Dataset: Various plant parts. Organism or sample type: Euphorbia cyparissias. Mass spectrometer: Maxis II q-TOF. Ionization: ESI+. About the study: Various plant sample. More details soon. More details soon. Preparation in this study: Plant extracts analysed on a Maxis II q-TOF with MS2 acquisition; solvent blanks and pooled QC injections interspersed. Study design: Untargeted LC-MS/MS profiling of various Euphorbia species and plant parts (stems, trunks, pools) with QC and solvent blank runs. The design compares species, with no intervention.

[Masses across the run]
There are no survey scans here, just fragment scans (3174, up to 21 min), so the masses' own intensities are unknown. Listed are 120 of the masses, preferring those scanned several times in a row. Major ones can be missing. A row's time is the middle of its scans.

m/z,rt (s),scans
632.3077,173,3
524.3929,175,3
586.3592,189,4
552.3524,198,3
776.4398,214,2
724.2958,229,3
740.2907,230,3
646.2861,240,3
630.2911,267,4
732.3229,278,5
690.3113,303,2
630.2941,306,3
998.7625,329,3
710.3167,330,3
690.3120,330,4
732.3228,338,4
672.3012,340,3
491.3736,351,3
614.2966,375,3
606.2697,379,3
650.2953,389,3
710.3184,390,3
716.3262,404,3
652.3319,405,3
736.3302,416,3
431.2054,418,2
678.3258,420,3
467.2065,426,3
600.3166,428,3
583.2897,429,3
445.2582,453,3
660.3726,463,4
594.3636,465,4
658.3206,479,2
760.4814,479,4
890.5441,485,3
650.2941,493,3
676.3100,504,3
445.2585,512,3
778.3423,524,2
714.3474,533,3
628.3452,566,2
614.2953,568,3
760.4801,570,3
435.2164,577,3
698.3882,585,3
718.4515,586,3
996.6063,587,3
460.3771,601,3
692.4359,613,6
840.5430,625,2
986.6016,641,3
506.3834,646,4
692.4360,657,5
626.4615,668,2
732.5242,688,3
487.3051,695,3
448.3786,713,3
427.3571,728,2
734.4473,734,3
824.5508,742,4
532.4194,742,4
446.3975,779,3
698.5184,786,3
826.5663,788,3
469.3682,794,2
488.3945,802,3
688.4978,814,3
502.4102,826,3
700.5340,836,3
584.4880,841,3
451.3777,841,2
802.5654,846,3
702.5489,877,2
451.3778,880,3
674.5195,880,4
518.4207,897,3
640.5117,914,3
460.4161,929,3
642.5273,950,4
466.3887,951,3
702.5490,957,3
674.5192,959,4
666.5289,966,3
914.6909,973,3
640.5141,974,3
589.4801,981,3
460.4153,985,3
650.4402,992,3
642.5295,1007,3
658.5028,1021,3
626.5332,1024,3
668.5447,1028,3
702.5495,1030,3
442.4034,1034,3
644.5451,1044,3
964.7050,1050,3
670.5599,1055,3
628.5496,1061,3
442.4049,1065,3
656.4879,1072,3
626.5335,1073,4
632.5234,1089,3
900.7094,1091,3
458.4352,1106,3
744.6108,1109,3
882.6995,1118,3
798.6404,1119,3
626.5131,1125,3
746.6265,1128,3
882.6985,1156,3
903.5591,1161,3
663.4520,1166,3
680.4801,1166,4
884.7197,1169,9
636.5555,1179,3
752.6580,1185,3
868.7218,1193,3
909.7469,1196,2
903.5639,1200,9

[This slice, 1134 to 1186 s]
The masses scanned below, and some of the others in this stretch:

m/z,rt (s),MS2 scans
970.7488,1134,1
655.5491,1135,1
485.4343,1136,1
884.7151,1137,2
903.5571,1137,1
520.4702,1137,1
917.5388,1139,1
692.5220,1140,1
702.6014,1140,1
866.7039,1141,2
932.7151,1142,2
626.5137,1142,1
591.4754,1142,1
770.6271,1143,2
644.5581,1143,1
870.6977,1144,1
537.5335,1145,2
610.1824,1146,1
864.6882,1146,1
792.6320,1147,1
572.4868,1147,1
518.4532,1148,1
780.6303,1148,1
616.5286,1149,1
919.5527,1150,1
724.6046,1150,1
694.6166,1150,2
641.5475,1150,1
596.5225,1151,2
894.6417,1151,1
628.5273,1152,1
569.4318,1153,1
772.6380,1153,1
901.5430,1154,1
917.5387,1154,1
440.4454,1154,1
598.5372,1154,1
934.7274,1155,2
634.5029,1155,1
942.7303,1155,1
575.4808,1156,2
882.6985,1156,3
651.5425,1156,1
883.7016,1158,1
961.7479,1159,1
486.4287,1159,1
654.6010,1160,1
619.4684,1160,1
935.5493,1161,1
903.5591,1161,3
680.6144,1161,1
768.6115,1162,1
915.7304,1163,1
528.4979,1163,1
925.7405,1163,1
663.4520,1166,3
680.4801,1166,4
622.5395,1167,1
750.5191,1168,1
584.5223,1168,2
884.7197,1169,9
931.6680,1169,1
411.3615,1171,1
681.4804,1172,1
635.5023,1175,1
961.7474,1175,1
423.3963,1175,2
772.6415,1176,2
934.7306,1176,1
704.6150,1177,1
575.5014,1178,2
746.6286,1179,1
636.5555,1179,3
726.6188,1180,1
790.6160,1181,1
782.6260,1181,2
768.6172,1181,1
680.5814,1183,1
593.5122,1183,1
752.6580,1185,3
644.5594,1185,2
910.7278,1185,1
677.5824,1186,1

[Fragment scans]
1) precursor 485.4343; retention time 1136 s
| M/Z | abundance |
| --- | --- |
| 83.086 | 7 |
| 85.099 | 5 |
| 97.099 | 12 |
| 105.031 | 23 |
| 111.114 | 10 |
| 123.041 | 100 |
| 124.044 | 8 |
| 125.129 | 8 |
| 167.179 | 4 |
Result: Ion formula probably C33H57O2+. This ion alone may not settle the call. Some main peaks are unassigned, so the spectrum may be mixed.

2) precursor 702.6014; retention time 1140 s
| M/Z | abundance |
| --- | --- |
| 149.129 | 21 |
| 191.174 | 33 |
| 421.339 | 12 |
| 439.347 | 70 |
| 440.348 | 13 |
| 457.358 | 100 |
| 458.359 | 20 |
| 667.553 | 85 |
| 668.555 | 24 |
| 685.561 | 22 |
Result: Ion formula C44H80NO5+; adduct and structure open. A better scan would help confirm this.

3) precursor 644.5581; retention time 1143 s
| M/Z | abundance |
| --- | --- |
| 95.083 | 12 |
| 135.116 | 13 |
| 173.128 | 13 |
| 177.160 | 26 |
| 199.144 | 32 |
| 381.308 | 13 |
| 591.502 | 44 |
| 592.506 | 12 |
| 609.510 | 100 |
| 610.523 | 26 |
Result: Ion formula probably C39H75NNaO4+. This ion alone may not settle the call.

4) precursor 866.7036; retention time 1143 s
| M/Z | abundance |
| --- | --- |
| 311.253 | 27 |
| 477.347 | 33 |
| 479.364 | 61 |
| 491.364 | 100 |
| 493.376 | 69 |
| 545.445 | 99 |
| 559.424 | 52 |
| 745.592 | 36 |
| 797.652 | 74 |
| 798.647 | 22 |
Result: Precursor loses C5H8 to 798.647.

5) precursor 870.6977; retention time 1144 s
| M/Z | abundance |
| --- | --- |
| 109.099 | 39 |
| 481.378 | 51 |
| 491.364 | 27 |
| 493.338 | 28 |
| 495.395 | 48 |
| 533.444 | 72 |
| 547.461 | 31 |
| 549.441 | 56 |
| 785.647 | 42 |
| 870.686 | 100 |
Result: Likely formula C50H95NO10 ([M+H]+, ion C50H96NO10+). A better scan would help confirm this.
Fragment ions: 785.647 C46H89O9+; 549.441 C30H61O8+; 547.461 C31H63O7+; 533.444 C30H61O7+; 493.338 C25H49O9+; 481.378 C25H53O8+

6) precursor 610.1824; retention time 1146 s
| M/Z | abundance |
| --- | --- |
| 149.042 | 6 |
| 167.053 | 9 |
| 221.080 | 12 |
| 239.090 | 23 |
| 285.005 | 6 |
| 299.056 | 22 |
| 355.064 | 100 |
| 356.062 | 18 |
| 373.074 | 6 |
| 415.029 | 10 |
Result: Likely siloxane background ion.

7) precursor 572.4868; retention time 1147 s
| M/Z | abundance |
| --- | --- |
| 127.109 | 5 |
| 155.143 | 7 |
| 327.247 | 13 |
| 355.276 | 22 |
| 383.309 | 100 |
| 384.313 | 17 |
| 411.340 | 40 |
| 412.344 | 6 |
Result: Ion formula C33H66NO6+; adduct and structure open. A better scan would help confirm this. Some main peaks are unassigned, so the spectrum may be mixed.

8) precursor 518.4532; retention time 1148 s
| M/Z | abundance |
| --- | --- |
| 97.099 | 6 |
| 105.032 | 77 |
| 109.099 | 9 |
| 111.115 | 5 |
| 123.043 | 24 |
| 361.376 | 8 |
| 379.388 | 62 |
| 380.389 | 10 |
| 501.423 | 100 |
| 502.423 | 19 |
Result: Precursor loses NH3 to 501.423. Ranked ion formulas (unconfirmed): C28H60N3O5+, score 0.12.

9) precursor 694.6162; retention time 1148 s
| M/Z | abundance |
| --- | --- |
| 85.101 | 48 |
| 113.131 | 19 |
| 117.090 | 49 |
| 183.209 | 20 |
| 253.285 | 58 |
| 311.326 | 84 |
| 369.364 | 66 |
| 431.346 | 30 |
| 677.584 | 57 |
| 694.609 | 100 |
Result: Precursor loses NH3 to 677.584. Low-mass fragments fit 113.131 C8H17+, 85.101 C6H13+.

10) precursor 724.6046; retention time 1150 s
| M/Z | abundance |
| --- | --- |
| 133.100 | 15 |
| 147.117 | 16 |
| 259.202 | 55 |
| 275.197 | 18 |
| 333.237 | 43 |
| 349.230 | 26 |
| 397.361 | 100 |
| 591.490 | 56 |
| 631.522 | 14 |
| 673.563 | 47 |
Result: Not annotated.

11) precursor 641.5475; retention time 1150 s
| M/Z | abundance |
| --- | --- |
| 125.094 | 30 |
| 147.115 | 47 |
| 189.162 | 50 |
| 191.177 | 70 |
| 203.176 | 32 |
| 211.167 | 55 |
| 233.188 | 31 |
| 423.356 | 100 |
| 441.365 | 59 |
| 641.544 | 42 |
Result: Ion formula C42H73O4+; adduct and structure open. Class: Prenol lipids. A better scan would help confirm this.
Fragment ions: 641.544 C42H73O4+ (precursor); 233.188 C16H25O+; 211.167 C13H23O2+; 191.177 C14H23+; 189.162 C14H21+; 147.115 C11H15+; 125.094 C8H13O+

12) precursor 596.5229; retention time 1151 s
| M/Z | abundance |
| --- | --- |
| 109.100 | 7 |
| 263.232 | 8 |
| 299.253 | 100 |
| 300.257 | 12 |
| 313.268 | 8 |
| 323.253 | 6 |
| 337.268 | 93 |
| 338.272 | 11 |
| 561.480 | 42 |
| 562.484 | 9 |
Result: Precursor ion composition C36H70NO5+; no structure assigned.
Fragment ions: 109.100 C8H13+

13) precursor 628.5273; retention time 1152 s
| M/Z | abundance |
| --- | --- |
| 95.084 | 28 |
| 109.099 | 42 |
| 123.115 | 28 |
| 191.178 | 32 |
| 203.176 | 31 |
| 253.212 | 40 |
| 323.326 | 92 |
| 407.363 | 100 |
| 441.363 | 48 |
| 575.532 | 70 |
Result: Ion formula probably C40H70NO4+.
Fragment ions: 407.363 C30H47+; 191.178 C14H23+; 123.115 C9H15+; 95.084 C7H11+

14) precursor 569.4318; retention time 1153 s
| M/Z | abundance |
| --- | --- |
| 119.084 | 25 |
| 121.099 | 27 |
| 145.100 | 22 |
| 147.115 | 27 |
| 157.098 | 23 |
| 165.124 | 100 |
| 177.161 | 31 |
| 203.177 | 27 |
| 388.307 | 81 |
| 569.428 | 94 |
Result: Likely formula C40H56O2 ([M+H]+, ion C40H57O2+). Class: Prenol lipids.
Fragment ions: 569.428 C40H57O2+ (precursor); 203.177 C15H23+; 147.115 C11H15+; 145.100 C11H13+; 119.084 C9H11+
Structure candidates for C40H56O2 [M+H]+, most likely first: Zeaxanthin, CC(C=CC=C(C)C=CC1=C(C)CC(O)CC1(C)C)=CC=CC=C(C)C=CC=C(C)C=CC1=C(C)CC(O)CC1(C)C: 0.26; Cryptoflavin, CC(C=CC=C(C)C=CC1=C(C)CC(O)CC1(C)C)=CC=CC=C(C)C=CC=C(C)C1C=C2C(C)(C)CCCC2(C)O1: 0.07; CC(C=CC1=C(C)CCCC1(C)C)=CC=CC(C)=CCOC(=O)C=C(C)C=CC=C(C)C=CC1=C(C)CCCC1(C)C: 0.05; CC(C=CC=C(C)C=CC1=C(C)C(=O)C(O)CC1(C)C)=CC=CC=C(C)C=CC=C(C)CCC1=C(C)CCCC1(C)C: 0.04; 5,8-Epoxy-5,8-dihydro-beta,beta-caroten-3-ol, CC(C=CC=C(C)C=CC1=C(C)CCCC1(C)C)=CC=CC=C(C)C=CC=C(C)C1C=C2C(C)(C)CC(O)CC2(C)O1: 0.04; other: 0.54

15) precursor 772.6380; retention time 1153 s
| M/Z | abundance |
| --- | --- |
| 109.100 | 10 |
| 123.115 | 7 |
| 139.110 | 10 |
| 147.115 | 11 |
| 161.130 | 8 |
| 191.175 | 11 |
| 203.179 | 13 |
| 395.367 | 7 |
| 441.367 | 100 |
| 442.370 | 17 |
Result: Ion formula probably C48H86NO6+. A better scan would help confirm this.
Fragment ions: 441.367 C30H49O2+; 395.367 C29H47+; 203.179 C15H23+; 161.130 C12H17+; 147.115 C11H15+; 139.110 C9H15O+; 123.115 C9H15+; 109.100 C8H13+

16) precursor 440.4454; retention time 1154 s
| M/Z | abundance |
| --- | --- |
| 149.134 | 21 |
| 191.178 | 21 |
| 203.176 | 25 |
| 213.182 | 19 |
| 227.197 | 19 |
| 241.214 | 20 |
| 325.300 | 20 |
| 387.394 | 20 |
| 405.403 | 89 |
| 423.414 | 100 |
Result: Likely the lipid FA 28:1 (C28H54O2, [M+NH4]+).
Fragment ions: 423.414 C28H55O2+; 405.403 C28H53O+; 387.394 C28H51+; 241.214 C15H29O2+; 191.178 C14H23+; 149.134 C11H17+

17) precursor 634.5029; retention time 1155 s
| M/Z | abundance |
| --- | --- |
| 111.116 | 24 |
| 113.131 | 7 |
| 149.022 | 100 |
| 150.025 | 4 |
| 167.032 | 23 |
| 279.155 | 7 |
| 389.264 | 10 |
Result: Likely formula C38H64O6 ([M+NH4]+, ion C38H68NO6+).
Fragment ions: 389.264 C24H37O4+; 167.032 C8H7O4+; 149.022 C8H5O3+; 113.131 C8H17+; 111.116 C8H15+

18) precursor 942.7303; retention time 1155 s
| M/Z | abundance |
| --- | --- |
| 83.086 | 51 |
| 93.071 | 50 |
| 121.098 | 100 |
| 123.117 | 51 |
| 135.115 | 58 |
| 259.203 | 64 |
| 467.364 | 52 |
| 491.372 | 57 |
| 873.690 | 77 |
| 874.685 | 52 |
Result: Ion formula probably C57H98NO9+. What was isolated is the M+2 isotope of that ion.

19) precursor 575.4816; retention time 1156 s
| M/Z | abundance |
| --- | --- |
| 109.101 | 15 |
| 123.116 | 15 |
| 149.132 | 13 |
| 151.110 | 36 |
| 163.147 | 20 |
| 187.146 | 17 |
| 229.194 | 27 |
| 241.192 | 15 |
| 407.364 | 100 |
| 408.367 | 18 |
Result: Ion formula C40H63O2+; adduct and structure open.
Fragment ions: 407.364 C30H47+; 241.192 C18H25+; 229.194 C17H25+; 187.146 C14H19+; 163.147 C12H19+; 151.110 C10H15O+; 149.132 C11H17+; 123.116 C9H15+; 109.101 C8H13+

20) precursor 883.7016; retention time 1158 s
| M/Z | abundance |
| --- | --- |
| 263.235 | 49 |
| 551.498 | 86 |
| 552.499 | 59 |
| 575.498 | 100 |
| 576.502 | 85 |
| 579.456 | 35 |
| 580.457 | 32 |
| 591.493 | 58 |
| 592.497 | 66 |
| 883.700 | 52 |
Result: Unknown.

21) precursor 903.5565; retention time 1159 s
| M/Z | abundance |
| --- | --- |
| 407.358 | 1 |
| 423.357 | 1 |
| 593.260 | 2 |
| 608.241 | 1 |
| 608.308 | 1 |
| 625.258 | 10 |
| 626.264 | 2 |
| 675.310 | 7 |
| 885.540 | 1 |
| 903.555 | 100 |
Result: Precursor loses H2O to 885.540.

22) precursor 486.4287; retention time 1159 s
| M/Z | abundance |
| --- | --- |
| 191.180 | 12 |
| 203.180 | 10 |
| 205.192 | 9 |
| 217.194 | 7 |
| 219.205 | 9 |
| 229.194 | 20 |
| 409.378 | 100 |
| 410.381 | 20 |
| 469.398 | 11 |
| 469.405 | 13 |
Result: Likely formula C32H52O2 ([M+NH4]+, ion C32H56NO2+). Class: Prenol lipids.
Fragment ions: 469.405 C32H53O2+; 469.398 C32H53O2+; 409.378 C30H49+; 229.194 C17H25+; 217.194 C16H25+; 203.180 C15H23+; 191.180 C14H23+
Structure candidates for C32H52O2 [M+NH4]+, most likely first: lupeol acetate, C=C(C)C1CCC2(C)CCC3(C)C(CCC4C5(C)CCC(OC(C)=O)C(C)(C)C5CCC43C)C12: 0.18; taraxasterol acetate, C=C1CCC2(C)CCC3(C)C(CCC4C5(C)CCC(OC(C)=O)C(C)(C)C5CCC43C)C2C1C: 0.12; Germanicol acetate, CC(=O)OC1CCC2(C)C(CCC3(C)C2CCC2C4=CC(C)(C)CCC4(C)CCC23C)C1(C)C: 0.09; other: 0.61

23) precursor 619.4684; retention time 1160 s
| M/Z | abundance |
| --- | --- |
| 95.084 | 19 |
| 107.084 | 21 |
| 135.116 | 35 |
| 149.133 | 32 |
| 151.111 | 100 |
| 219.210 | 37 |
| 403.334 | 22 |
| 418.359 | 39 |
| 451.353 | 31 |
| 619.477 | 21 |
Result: Ion formula probably C39H64NaO4+. This ion alone may not settle the call.
Fragment ions: 149.133 C11H17+

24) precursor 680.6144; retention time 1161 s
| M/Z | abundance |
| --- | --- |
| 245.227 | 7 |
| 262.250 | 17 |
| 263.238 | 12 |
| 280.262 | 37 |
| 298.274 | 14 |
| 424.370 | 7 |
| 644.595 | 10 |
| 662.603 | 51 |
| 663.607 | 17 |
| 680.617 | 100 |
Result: Likely formula C42H81NO5 ([M+H]+, ion C42H82NO5+). A better scan would help confirm this.
Fragment ions: 680.617 C42H82NO5+ (precursor); 662.603 C42H80NO4+; 644.595 C42H78NO3+; 298.274 C18H36NO2+; 280.262 C18H34NO+; 263.238 C18H31O+; 262.250 C18H32N+; 245.227 C18H29+

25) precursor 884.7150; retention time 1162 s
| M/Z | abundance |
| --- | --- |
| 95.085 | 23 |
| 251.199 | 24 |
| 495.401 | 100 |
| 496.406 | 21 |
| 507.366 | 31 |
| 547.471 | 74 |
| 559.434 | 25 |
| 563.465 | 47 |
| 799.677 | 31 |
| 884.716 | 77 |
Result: Unknown.

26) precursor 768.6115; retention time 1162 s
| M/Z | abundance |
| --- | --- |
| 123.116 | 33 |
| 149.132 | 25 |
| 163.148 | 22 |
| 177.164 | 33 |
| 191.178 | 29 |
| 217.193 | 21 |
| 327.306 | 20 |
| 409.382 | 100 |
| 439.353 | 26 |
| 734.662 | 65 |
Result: Ion formula probably C46H83NNaO6+. This ion alone may not settle the call.
Fragment ions: 327.306 C24H39+; 177.164 C13H21+; 163.148 C12H19+; 149.132 C11H17+; 123.116 C9H15+

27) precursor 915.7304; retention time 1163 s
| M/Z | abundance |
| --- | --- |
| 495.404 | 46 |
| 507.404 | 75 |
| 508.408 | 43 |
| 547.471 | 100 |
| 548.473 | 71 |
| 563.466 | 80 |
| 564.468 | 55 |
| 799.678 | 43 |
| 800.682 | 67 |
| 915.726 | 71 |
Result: Not annotated.

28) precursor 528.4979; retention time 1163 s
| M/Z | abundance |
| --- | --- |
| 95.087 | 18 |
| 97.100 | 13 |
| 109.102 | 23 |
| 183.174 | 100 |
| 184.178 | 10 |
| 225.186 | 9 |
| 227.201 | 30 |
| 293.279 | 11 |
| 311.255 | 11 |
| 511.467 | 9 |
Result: Ion formula probably C32H66NO4+.
Fragment ions: 511.467 C32H63O4+; 227.201 C14H27O2+; 225.186 C14H25O2+; 183.174 C12H23O+; 109.102 C8H13+; 97.100 C7H13+; 95.087 C7H11+

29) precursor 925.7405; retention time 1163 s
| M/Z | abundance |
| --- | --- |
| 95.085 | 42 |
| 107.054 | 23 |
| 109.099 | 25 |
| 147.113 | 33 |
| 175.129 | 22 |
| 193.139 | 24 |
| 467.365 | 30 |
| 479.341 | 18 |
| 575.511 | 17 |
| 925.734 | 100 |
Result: Ion formula probably C54H101O11+. This ion alone may not settle the call.

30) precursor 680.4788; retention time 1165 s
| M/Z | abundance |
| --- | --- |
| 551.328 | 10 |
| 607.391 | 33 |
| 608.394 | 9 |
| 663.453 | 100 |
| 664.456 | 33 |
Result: Tentatively Tris(2,4-di-tert-butylphenyl)phosphate, CC(C)(C)c1ccc(OP(=O)(Oc2ccc(C(C)(C)C)cc2C(C)(C)C)Oc2ccc(C(C)(C)C)cc2C(C)(C)C)c(C(C)(C)C)c1 (C42H63O4P, [M+NH4]+). A better scan would help confirm this.
Fragment ions: 663.453 C42H64O4P+; 607.391 C38H56O4P+; 551.328 C34H48O4P+
Structure candidates for C42H63O4P [M+NH4]+, most likely first: Tris(2,4-di-tert-butylphenyl)phosphate, CC(C)(C)c1ccc(OP(=O)(Oc2ccc(C(C)(C)C)cc2C(C)(C)C)Oc2ccc(C(C)(C)C)cc2C(C)(C)C)c(C(C)(C)C)c1: 0.64; other: 0.36

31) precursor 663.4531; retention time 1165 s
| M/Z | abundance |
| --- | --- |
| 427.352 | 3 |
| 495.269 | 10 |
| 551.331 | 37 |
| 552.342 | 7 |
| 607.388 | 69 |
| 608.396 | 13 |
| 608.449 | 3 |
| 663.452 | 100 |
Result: Elutes with scan 30, and together they fit one molecule, C42H63O4P, as [M+NH4]+ there and [M+H]+ here. Formula C42H63O4P, ion [M+H]+. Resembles Tris(2,4-di-tert-butylphenyl)phosphate (CC(C)(C)c1ccc(OP(=O)(Oc2ccc(C(C)(C)C)cc2C(C)(C)C)Oc2ccc(C(C)(C)C)cc2C(C)(C)C)c(C(C)(C)C)c1) but not peak for peak; possibly an isomer.
Fragment ions: 663.452 C42H64O4P+ (precursor); 607.388 C38H56O4P+; 551.331 C34H48O4P+; 495.269 C30H40O4P+

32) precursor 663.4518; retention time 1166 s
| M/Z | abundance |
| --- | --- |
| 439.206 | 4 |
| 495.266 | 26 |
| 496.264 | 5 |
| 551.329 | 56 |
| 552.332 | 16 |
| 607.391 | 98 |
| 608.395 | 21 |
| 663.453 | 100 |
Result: Appears at about the same time as scan 30, and together they fit one molecule, C42H63O4P, as [M+NH4]+ there and [M+H]+ here. Neutral formula C42H63O4P ([M+H]+); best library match Tris(2,4-di-tert-butylphenyl)phosphate, SMILES CC(C)(C)c1cc(C(C)(C)C)ccc1OP(=O)(Oc1ccc(C(C)(C)C)cc1C(C)(C)C)Oc1ccc(C(C)(C)C)cc1C(C)(C)C. (Organic acids and derivatives / Organic phosphoric acids and derivatives).
Fragment ions: 663.453 C42H64O4P+ (precursor); 607.391 C38H56O4P+; 551.329 C34H48O4P+; 495.266 C30H40O4P+; 439.206 C26H32O4P+

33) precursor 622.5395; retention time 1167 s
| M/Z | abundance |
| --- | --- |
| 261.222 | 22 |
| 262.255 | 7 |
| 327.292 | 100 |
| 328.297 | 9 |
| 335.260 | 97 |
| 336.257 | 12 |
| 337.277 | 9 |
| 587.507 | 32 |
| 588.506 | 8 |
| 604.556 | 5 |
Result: Ion formula C38H72NO5+; adduct and structure open. Class: Glycerolipids.
Fragment ions: 587.507 C38H67O4+; 262.255 C18H32N+; 261.222 C18H29O+

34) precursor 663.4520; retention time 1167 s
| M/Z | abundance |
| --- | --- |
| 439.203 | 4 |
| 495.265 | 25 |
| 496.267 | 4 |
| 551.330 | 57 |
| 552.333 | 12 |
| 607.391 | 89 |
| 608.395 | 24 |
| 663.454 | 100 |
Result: Appears at about the same time as scan 30, and the two masses fit one molecule, C42H63O4P, as [M+NH4]+ there and [M+H]+ here. Tris(2,4-di-tert-butylphenyl)phosphate, C42H63O4P, [M+H]+, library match (level 2). SMILES CC(C)(C)c1ccc(OP(=O)(Oc2ccc(C(C)(C)C)cc2C(C)(C)C)Oc2ccc(C(C)(C)C)cc2C(C)(C)C)c(C(C)(C)C)c1. Class: Organic phosphoric acids and derivatives.
Fragment ions: 663.454 C42H64O4P+ (precursor); 607.391 C38H56O4P+; 551.330 C34H48O4P+; 495.265 C30H40O4P+; 439.203 C26H32O4P+

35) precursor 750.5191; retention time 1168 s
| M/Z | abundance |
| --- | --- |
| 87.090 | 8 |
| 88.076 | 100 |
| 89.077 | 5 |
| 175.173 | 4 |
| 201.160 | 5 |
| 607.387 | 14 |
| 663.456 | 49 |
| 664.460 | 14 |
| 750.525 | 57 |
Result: Low-mass fragments fit 88.076 C4H10NO+, 87.090 C4H11N2+.

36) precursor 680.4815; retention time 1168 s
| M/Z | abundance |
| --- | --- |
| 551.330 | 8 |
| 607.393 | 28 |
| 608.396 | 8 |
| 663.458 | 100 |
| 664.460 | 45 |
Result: Comes out with scan 32, and together they fit one molecule, C42H63O4P, as [M+H]+ there and [M+NH4]+ here. Tentatively Tris(2,4-di-tert-butylphenyl)phosphate, CC(C)(C)c1ccc(OP(=O)(Oc2ccc(C(C)(C)C)cc2C(C)(C)C)Oc2ccc(C(C)(C)C)cc2C(C)(C)C)c(C(C)(C)C)c1 (C42H63O4P, [M+NH4]+).
Fragment ions: 663.458 C42H64O4P+; 607.393 C38H56O4P+; 551.330 C34H48O4P+
Structure candidates for C42H63O4P [M+NH4]+, most likely first: Tris(2,4-di-tert-butylphenyl)phosphate, CC(C)(C)c1ccc(OP(=O)(Oc2ccc(C(C)(C)C)cc2C(C)(C)C)Oc2ccc(C(C)(C)C)cc2C(C)(C)C)c(C(C)(C)C)c1: 0.67; other: 0.33

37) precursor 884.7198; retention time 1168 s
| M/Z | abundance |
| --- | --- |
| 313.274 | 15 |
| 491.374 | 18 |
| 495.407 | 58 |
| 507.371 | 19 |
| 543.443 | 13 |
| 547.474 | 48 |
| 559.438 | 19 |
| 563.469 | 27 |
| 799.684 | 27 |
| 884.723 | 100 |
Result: No annotation.

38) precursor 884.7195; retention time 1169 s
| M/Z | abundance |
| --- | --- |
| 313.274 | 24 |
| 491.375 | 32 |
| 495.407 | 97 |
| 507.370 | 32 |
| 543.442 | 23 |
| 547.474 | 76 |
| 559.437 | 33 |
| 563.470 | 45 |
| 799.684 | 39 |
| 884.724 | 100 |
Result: Not annotated.

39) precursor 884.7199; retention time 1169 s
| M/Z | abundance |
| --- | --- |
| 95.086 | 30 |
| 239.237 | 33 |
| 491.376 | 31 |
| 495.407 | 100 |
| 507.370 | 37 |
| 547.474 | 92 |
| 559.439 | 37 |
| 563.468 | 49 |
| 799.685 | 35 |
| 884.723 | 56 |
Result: Low-mass fragments fit 95.086 C7H11+.

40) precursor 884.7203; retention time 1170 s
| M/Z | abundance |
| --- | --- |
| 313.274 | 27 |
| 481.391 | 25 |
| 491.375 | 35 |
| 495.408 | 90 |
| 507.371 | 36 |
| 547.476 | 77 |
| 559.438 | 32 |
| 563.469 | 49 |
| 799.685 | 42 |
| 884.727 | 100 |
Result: No annotation.

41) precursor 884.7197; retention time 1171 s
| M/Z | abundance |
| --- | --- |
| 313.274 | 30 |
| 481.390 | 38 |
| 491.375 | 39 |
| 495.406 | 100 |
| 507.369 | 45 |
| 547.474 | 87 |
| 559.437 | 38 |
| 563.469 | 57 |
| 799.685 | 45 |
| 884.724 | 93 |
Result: No confident match or formula.

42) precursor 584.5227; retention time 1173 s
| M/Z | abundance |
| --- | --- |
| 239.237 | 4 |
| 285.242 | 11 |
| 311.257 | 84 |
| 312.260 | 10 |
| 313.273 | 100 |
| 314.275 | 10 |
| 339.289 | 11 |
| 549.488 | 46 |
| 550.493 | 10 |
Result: The fragments point to diacylglycerol: DG 16:0_16:1, C35H66O5, [M+NH4]+.
Fragment ions: 549.488 C35H65O4+; 339.289 C21H39O3+; 313.273 C19H37O3+; 311.257 C19H35O3+; 285.242 C17H33O3+; 239.237 C16H31O+

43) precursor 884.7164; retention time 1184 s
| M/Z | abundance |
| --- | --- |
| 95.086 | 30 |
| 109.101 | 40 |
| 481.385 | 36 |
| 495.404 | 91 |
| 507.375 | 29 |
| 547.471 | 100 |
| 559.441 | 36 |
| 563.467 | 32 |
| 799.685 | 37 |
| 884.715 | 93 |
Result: Low-mass fragments fit 95.086 C7H11+.

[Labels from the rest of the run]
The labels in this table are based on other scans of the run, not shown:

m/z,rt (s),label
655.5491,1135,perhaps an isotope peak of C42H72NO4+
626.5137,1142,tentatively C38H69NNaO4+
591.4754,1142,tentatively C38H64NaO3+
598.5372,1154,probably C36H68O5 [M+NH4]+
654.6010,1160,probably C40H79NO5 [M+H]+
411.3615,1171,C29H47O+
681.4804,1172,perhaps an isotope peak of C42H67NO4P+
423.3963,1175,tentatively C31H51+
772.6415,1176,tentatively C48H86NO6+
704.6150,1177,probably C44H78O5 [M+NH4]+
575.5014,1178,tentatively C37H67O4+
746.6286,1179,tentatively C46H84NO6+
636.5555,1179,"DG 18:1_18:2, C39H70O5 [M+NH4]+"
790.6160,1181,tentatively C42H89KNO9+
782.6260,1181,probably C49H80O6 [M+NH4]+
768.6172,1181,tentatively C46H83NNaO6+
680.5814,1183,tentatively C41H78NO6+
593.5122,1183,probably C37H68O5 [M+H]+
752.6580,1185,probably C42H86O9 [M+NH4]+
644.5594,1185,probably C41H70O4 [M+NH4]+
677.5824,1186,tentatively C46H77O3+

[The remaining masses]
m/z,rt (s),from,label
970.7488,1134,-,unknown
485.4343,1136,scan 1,tentatively C33H57O2+ (the spectrum may be mixed)
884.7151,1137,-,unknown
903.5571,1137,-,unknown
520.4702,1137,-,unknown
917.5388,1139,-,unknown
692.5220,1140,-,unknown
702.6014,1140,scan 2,probably C44H80NO5+
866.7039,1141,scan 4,unknown
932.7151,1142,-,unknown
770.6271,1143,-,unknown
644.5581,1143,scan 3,tentatively C39H75NNaO4+
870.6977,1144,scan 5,probably C50H95NO10 [M+H]+
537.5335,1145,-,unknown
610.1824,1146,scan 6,probably a siloxane background ion
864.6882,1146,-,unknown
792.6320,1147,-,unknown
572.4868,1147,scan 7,probably C33H66NO6+ (the spectrum may be mixed)
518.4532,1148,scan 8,unknown
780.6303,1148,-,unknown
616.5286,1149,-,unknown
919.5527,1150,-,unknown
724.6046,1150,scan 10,unknown
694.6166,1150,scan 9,unknown
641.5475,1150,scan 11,probably C42H73O4+
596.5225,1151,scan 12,C36H70NO5+
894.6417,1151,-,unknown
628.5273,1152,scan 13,tentatively C40H70NO4+
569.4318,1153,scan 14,probably C40H56O2 [M+H]+
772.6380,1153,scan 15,tentatively C48H86NO6+
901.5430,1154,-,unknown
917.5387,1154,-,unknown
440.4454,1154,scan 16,"likely FA 28:1, C28H54O2 [M+NH4]+"
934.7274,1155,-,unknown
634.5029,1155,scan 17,probably C38H64O6 [M+NH4]+
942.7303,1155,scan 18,perhaps an isotope peak of C57H98NO9+
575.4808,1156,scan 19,C40H63O2+
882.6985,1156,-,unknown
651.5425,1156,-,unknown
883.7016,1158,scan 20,unknown
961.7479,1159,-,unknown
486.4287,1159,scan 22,probably C32H52O2 [M+NH4]+
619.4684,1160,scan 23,tentatively C39H64NaO4+
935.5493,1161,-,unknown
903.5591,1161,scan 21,unknown
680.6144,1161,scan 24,probably C42H81NO5 [M+H]+
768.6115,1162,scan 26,tentatively C46H83NNaO6+
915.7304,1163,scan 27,unknown
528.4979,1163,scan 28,tentatively C32H66NO4+
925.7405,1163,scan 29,tentatively C54H101O11+
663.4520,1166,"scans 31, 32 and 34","putatively Tris(2,4-di-tert-butylphenyl)phosphate, C42H63O4P [M+H]+, usually a lab contaminant"
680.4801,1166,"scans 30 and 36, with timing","probably [M+NH4]+ of the molecule that gives 663.4520 (putatively Tris(2,4-di-tert-butylphenyl)phosphate), usually a lab contaminant"
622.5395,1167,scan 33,C38H72NO5+
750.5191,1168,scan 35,unknown
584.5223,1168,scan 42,"DG 16:0_16:1, C35H66O5 [M+NH4]+"
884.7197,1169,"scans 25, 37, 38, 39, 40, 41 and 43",unknown
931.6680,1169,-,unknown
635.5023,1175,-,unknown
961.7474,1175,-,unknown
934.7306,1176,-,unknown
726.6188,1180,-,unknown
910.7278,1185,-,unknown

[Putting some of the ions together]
- At 1166 s, 2 masses probably come from one molecule, putatively Tris(2,4-di-tert-butylphenyl)phosphate (C42H63O4P), usually a lab contaminant: 663.4520 [M+H]+ and 680.4801 [M+NH4]+.